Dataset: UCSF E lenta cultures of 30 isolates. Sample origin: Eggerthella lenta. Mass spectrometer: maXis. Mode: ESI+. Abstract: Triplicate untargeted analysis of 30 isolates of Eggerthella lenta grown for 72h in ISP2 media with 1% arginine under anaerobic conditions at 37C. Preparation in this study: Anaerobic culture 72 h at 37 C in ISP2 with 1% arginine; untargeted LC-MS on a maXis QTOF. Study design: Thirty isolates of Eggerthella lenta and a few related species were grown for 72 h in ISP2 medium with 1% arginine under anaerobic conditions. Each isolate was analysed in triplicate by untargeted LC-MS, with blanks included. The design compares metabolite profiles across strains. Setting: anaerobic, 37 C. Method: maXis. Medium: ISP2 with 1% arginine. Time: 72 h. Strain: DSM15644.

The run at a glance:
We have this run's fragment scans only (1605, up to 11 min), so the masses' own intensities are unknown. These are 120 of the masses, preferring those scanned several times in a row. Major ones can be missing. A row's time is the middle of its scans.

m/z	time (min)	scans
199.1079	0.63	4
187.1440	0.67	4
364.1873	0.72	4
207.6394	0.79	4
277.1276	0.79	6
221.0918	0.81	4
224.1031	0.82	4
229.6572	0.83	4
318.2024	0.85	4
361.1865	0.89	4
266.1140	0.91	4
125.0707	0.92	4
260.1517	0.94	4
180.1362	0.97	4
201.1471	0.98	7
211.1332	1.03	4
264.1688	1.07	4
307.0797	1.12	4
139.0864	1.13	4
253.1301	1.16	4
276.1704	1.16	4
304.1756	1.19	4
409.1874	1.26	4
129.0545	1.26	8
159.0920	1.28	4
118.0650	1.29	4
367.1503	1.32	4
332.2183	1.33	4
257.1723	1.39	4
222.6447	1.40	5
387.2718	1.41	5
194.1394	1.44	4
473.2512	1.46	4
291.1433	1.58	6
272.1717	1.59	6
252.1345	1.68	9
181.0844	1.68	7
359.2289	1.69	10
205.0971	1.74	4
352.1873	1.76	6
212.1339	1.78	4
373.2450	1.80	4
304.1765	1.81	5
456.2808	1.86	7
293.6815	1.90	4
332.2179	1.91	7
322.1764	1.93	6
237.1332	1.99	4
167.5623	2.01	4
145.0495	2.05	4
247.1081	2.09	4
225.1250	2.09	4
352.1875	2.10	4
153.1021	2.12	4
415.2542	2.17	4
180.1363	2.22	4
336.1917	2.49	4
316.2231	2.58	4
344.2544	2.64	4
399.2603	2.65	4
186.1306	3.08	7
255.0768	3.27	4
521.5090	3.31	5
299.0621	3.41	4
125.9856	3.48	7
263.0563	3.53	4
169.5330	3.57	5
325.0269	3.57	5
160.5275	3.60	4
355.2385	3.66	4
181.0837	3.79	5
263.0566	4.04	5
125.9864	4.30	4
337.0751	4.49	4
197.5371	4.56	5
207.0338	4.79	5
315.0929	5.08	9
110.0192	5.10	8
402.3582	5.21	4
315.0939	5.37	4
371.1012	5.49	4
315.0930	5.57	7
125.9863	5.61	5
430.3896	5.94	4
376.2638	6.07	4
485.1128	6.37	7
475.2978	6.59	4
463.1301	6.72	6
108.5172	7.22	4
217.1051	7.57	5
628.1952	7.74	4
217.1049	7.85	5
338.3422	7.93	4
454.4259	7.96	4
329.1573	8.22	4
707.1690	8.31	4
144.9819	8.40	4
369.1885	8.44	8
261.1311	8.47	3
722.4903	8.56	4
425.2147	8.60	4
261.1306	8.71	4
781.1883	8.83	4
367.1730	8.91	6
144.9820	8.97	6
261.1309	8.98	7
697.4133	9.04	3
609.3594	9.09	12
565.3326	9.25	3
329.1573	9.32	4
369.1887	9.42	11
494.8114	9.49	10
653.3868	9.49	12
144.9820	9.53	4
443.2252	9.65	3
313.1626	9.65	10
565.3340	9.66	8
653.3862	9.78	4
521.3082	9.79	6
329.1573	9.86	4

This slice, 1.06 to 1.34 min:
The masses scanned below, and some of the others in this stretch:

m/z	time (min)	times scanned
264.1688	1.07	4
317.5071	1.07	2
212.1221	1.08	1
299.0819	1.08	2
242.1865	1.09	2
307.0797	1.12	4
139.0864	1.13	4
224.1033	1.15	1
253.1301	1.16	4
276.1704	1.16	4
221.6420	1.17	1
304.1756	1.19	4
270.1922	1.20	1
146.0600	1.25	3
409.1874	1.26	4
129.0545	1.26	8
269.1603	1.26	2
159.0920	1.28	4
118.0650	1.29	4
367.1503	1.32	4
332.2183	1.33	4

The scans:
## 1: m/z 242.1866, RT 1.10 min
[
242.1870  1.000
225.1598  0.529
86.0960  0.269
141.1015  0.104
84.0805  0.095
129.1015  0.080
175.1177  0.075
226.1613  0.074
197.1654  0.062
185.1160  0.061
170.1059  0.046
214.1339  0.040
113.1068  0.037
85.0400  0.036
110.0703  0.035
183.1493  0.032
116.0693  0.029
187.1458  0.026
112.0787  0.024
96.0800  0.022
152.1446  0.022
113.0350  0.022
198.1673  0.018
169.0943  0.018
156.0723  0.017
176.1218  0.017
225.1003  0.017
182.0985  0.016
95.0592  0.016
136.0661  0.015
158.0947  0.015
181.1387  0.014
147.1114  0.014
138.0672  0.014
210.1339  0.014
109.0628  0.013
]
Fragment formulas: 225.1598 C12H21N2O2+, 197.1654 C11H21N2O+, 141.1015 C7H13N2O+, 129.1015 C6H13N2O+, 86.0960 C5H12N+, 84.0805 C5H10N+. C12H24N3O2+; most likely C12H23N3O2 as [M+H]+. No structure assigned.
Ranked candidates for C12H23N3O2 [M+H]+: 3-(4-aminobutyl)-6-(2-methylpropyl)piperazine-2,5-dione, CC(C)CC1NC(=O)C(CCCCN)NC1=O, p=40% | 3-(4-aminobutyl)-6-[(2S)-butan-2-yl]piperazine-2,5-dione, CCC(C)C1NC(=O)C(CCCCN)NC1=O (in silico), p=10% | something else, p=50%

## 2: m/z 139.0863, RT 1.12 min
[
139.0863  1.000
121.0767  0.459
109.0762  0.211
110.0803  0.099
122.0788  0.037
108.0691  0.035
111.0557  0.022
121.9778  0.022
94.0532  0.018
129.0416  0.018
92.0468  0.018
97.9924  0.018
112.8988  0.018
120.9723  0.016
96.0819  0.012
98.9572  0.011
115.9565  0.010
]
Fragments: 121.0767 C7H9N2+, 111.0557 C5H7N2O+, 109.0762 C6H9N2+. C7H11N2O+; most likely C7H10N2O as [M+H]+. No structure assigned.
Ranked candidates for C7H10N2O [M+H]+: 2-(3-methylpyrazin-2-yl)ethanol, Cc1nccnc1CCO, p=30% | 2-(6-methylpyrazin-2-yl)ethanol, Cc1cncc(CCO)n1, p=21% | 2-(5-methylpyrazin-2-yl)ethanol, Cc1cnc(CCO)cn1, p=5% | 3-(2-methyl-1H-imidazol-5-yl)prop-2-en-1-ol, Cc1ncc(C=CCO)[nH]1, p=3% | something else, p=41%

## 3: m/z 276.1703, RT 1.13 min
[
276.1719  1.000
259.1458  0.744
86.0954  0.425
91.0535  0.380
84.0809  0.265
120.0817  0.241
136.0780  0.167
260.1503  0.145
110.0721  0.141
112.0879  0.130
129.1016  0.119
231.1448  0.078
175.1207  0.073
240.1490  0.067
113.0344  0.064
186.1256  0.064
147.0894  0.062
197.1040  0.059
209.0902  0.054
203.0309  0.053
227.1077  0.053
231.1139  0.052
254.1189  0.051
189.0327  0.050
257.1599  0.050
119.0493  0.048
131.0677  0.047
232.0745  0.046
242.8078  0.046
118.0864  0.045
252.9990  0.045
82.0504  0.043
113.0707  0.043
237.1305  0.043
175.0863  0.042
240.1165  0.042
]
Assigned product ions: 259.1458 C15H19N2O2+, 120.0817 C8H10N+, 112.0879 C5H10N3+, 110.0721 C5H8N3+, 91.0535 C7H7+, 84.0809 C5H10N+. Composition C15H22N3O2+; not identified further. Class: Carboxylic acids and derivatives.
Ranked candidates for C15H21N3O2 [M+H]+: 3-(4-aminobutyl)-6-benzylpiperazine-2,5-dione, NCCCCC1NC(=O)C(Cc2ccccc2)NC1=O, p=41% | something else, p=59%

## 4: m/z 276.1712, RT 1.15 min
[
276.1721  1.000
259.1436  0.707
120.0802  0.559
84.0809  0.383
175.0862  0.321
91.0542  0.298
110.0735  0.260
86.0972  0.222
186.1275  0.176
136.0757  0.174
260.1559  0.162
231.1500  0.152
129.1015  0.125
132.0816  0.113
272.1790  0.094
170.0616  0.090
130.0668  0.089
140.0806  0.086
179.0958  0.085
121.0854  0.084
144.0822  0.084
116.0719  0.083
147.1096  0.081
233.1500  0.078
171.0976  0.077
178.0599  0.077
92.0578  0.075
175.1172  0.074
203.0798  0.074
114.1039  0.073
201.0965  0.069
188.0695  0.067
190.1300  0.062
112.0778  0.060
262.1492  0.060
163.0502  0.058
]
Assigned product ions: 259.1436 C15H19N2O2+, 175.0862 C10H11N2O+, 120.0802 C8H10N+, 91.0542 C7H7+, 86.0972 C5H12N+, 84.0809 C5H10N+. Composition C15H22N3O2+; not identified further. Class: Carboxylic acids and derivatives.
Ranked candidates for C15H21N3O2 [M+H]+: 3-(4-aminobutyl)-6-benzylpiperazine-2,5-dione, NCCCCC1NC(=O)C(Cc2ccccc2)NC1=O, p=41% | something else, p=59%

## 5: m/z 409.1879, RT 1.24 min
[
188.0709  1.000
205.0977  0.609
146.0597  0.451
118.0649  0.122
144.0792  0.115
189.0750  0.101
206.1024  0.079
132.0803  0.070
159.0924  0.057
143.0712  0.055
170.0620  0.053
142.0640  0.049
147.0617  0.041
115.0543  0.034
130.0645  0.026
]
Fragments: 205.0977 C11H13N2O2+, 188.0709 C11H10NO2+. Composition C22H25N4O4+; not identified further. Class: Indoles and derivatives.

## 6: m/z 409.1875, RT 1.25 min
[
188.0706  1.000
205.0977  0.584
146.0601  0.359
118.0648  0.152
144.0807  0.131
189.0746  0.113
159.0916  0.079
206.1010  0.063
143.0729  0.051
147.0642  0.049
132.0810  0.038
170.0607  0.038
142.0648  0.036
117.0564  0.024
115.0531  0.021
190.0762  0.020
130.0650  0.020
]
Fragments: 205.0977 C11H13N2O2+, 188.0706 C11H10NO2+, 146.0601 C9H8NO+. Composition C22H25N4O4+; not identified further. Class: Indoles and derivatives.

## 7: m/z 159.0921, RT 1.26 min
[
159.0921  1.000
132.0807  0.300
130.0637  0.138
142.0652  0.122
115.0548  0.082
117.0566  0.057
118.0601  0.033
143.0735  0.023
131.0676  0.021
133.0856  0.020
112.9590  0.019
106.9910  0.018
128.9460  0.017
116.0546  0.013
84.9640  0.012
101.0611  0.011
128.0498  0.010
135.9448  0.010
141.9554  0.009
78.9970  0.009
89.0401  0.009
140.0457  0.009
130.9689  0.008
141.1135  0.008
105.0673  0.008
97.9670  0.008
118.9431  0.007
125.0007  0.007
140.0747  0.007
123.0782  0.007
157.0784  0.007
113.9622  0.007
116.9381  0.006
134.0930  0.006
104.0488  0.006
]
Fragment formulas: 142.0652 C10H8N+, 132.0807 C9H10N+, 115.0548 C9H7+. C10H11N2+; most likely C10H10N2 as [M+H]+. No structure assigned. Class: Indoles and derivatives.
Ranked candidates for C10H10N2 [M+H]+: 1,2,3,4-tetrahydropyrrolo[2,3-b]indole, c1ccc2c3c([nH]c2c1)NCC3, p=39% | 3-(aziridin-2-yl)-1H-indole, c1ccc2c(C3CN3)c[nH]c2c1, p=10% | 2-(1H-indol-3-yl)ethanimine, N=CCc1c[nH]c2ccccc12, p=6% | something else, p=45%

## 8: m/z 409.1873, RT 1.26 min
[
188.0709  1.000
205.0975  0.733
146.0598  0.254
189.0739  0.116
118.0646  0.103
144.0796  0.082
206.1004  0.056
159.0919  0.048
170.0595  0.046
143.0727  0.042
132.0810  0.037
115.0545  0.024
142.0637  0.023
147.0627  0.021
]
Assigned ions: 205.0975 C11H13N2O2+, 188.0709 C11H10NO2+, 146.0598 C9H8NO+, 118.0646 C8H8N+. Composition C22H25N4O4+; not identified further.

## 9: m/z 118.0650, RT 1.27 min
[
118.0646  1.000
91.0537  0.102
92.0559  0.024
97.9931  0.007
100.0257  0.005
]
Composition C8H8N+; not identified further.

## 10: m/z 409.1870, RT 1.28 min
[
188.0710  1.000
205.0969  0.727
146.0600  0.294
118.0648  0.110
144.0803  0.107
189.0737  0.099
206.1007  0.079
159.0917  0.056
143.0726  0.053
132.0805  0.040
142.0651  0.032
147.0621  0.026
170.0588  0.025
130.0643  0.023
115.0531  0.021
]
Assigned product ions: 205.0969 C11H13N2O2+, 188.0710 C11H10NO2+. Composition C22H25N4O4+; not identified further.

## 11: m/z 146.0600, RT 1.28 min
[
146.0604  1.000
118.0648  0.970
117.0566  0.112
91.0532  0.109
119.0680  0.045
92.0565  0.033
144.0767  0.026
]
Composition C9H8NO+; not identified further.

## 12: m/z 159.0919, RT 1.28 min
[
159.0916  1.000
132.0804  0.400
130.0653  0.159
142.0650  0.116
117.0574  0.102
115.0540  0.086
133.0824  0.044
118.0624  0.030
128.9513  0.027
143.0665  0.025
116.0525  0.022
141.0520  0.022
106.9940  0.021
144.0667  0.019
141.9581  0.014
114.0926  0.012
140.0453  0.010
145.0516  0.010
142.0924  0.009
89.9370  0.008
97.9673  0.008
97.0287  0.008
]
Fragments: 132.0804 C9H10N+, 130.0653 C9H8N+. C10H11N2+; most likely C10H10N2 as [M+H]+. No structure assigned. Class: Indoles and derivatives.
Ranked candidates for C10H10N2 [M+H]+: 1,2,3,4-tetrahydropyrrolo[2,3-b]indole, c1ccc2c3c([nH]c2c1)NCC3, p=39% | 3-(aziridin-2-yl)-1H-indole, c1ccc2c(C3CN3)c[nH]c2c1, p=10% | 2-(1H-indol-3-yl)ethanimine, N=CCc1c[nH]c2ccccc12, p=6% | something else, p=45%

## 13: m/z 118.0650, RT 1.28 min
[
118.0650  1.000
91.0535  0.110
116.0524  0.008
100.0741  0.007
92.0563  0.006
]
Composition C8H8N+; not identified further.

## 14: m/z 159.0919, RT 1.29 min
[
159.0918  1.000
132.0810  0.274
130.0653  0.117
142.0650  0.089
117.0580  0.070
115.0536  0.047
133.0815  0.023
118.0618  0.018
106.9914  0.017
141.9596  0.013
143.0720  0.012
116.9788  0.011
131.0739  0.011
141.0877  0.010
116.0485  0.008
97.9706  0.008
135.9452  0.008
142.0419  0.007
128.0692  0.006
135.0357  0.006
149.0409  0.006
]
Peaks explained: 142.0650 C10H8N+, 132.0810 C9H10N+, 130.0653 C9H8N+, 115.0536 C9H7+. C10H11N2+; most likely C10H10N2 as [M+H]+. No structure assigned. Class: Indoles and derivatives.
Ranked candidates for C10H10N2 [M+H]+: 1,2,3,4-tetrahydropyrrolo[2,3-b]indole, c1ccc2c3c([nH]c2c1)NCC3, p=39% | 3-(aziridin-2-yl)-1H-indole, c1ccc2c(C3CN3)c[nH]c2c1, p=10% | 2-(1H-indol-3-yl)ethanimine, N=CCc1c[nH]c2ccccc12, p=6% | something else, p=45%

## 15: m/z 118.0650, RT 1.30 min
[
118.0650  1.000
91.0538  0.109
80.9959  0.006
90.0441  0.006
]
Composition C8H8N+; not identified further.

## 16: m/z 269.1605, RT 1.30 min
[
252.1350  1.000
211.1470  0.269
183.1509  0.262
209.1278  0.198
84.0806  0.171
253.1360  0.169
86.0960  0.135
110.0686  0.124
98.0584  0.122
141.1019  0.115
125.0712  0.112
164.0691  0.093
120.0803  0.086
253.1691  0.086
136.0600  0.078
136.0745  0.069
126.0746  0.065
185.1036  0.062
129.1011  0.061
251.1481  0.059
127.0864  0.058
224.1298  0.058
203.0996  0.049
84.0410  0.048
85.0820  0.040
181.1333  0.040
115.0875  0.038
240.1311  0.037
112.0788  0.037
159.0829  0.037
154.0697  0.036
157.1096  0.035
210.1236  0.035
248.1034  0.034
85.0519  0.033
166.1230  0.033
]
Level 4: C12H20N4O3 | [M+H]+.

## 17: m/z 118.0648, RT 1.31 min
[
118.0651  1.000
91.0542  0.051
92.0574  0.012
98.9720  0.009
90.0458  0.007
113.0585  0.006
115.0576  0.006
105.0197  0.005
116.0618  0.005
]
Composition C8H8N+; not identified further.

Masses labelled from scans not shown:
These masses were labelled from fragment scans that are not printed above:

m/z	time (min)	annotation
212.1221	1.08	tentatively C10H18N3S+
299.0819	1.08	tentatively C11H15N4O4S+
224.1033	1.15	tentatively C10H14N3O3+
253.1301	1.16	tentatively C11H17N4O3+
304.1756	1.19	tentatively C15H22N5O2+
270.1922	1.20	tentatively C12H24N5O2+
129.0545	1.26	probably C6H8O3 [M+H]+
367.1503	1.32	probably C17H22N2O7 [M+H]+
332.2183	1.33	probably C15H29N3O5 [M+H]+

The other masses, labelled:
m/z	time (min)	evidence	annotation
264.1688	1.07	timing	probably [M+Na]+ of the molecule that gives 242.1865 (C12H23N3O2)
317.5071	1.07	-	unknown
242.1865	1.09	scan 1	probably C12H23N3O2 [M+H]+
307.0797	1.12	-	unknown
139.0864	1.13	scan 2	probably C7H10N2O [M+H]+
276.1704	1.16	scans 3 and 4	C15H22N3O2+
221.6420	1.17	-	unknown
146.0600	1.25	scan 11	C9H8NO+
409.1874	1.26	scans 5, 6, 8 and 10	C22H25N4O4+
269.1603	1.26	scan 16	probably C12H20N4O3 [M+H]+
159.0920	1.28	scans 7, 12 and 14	probably C10H10N2 [M+H]+
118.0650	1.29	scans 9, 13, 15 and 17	C8H8N+

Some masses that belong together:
- At 1.09 min, 2 masses probably come from one molecule, C12H23N3O2: 242.1865 [M+H]+ and 264.1688 [M+Na]+.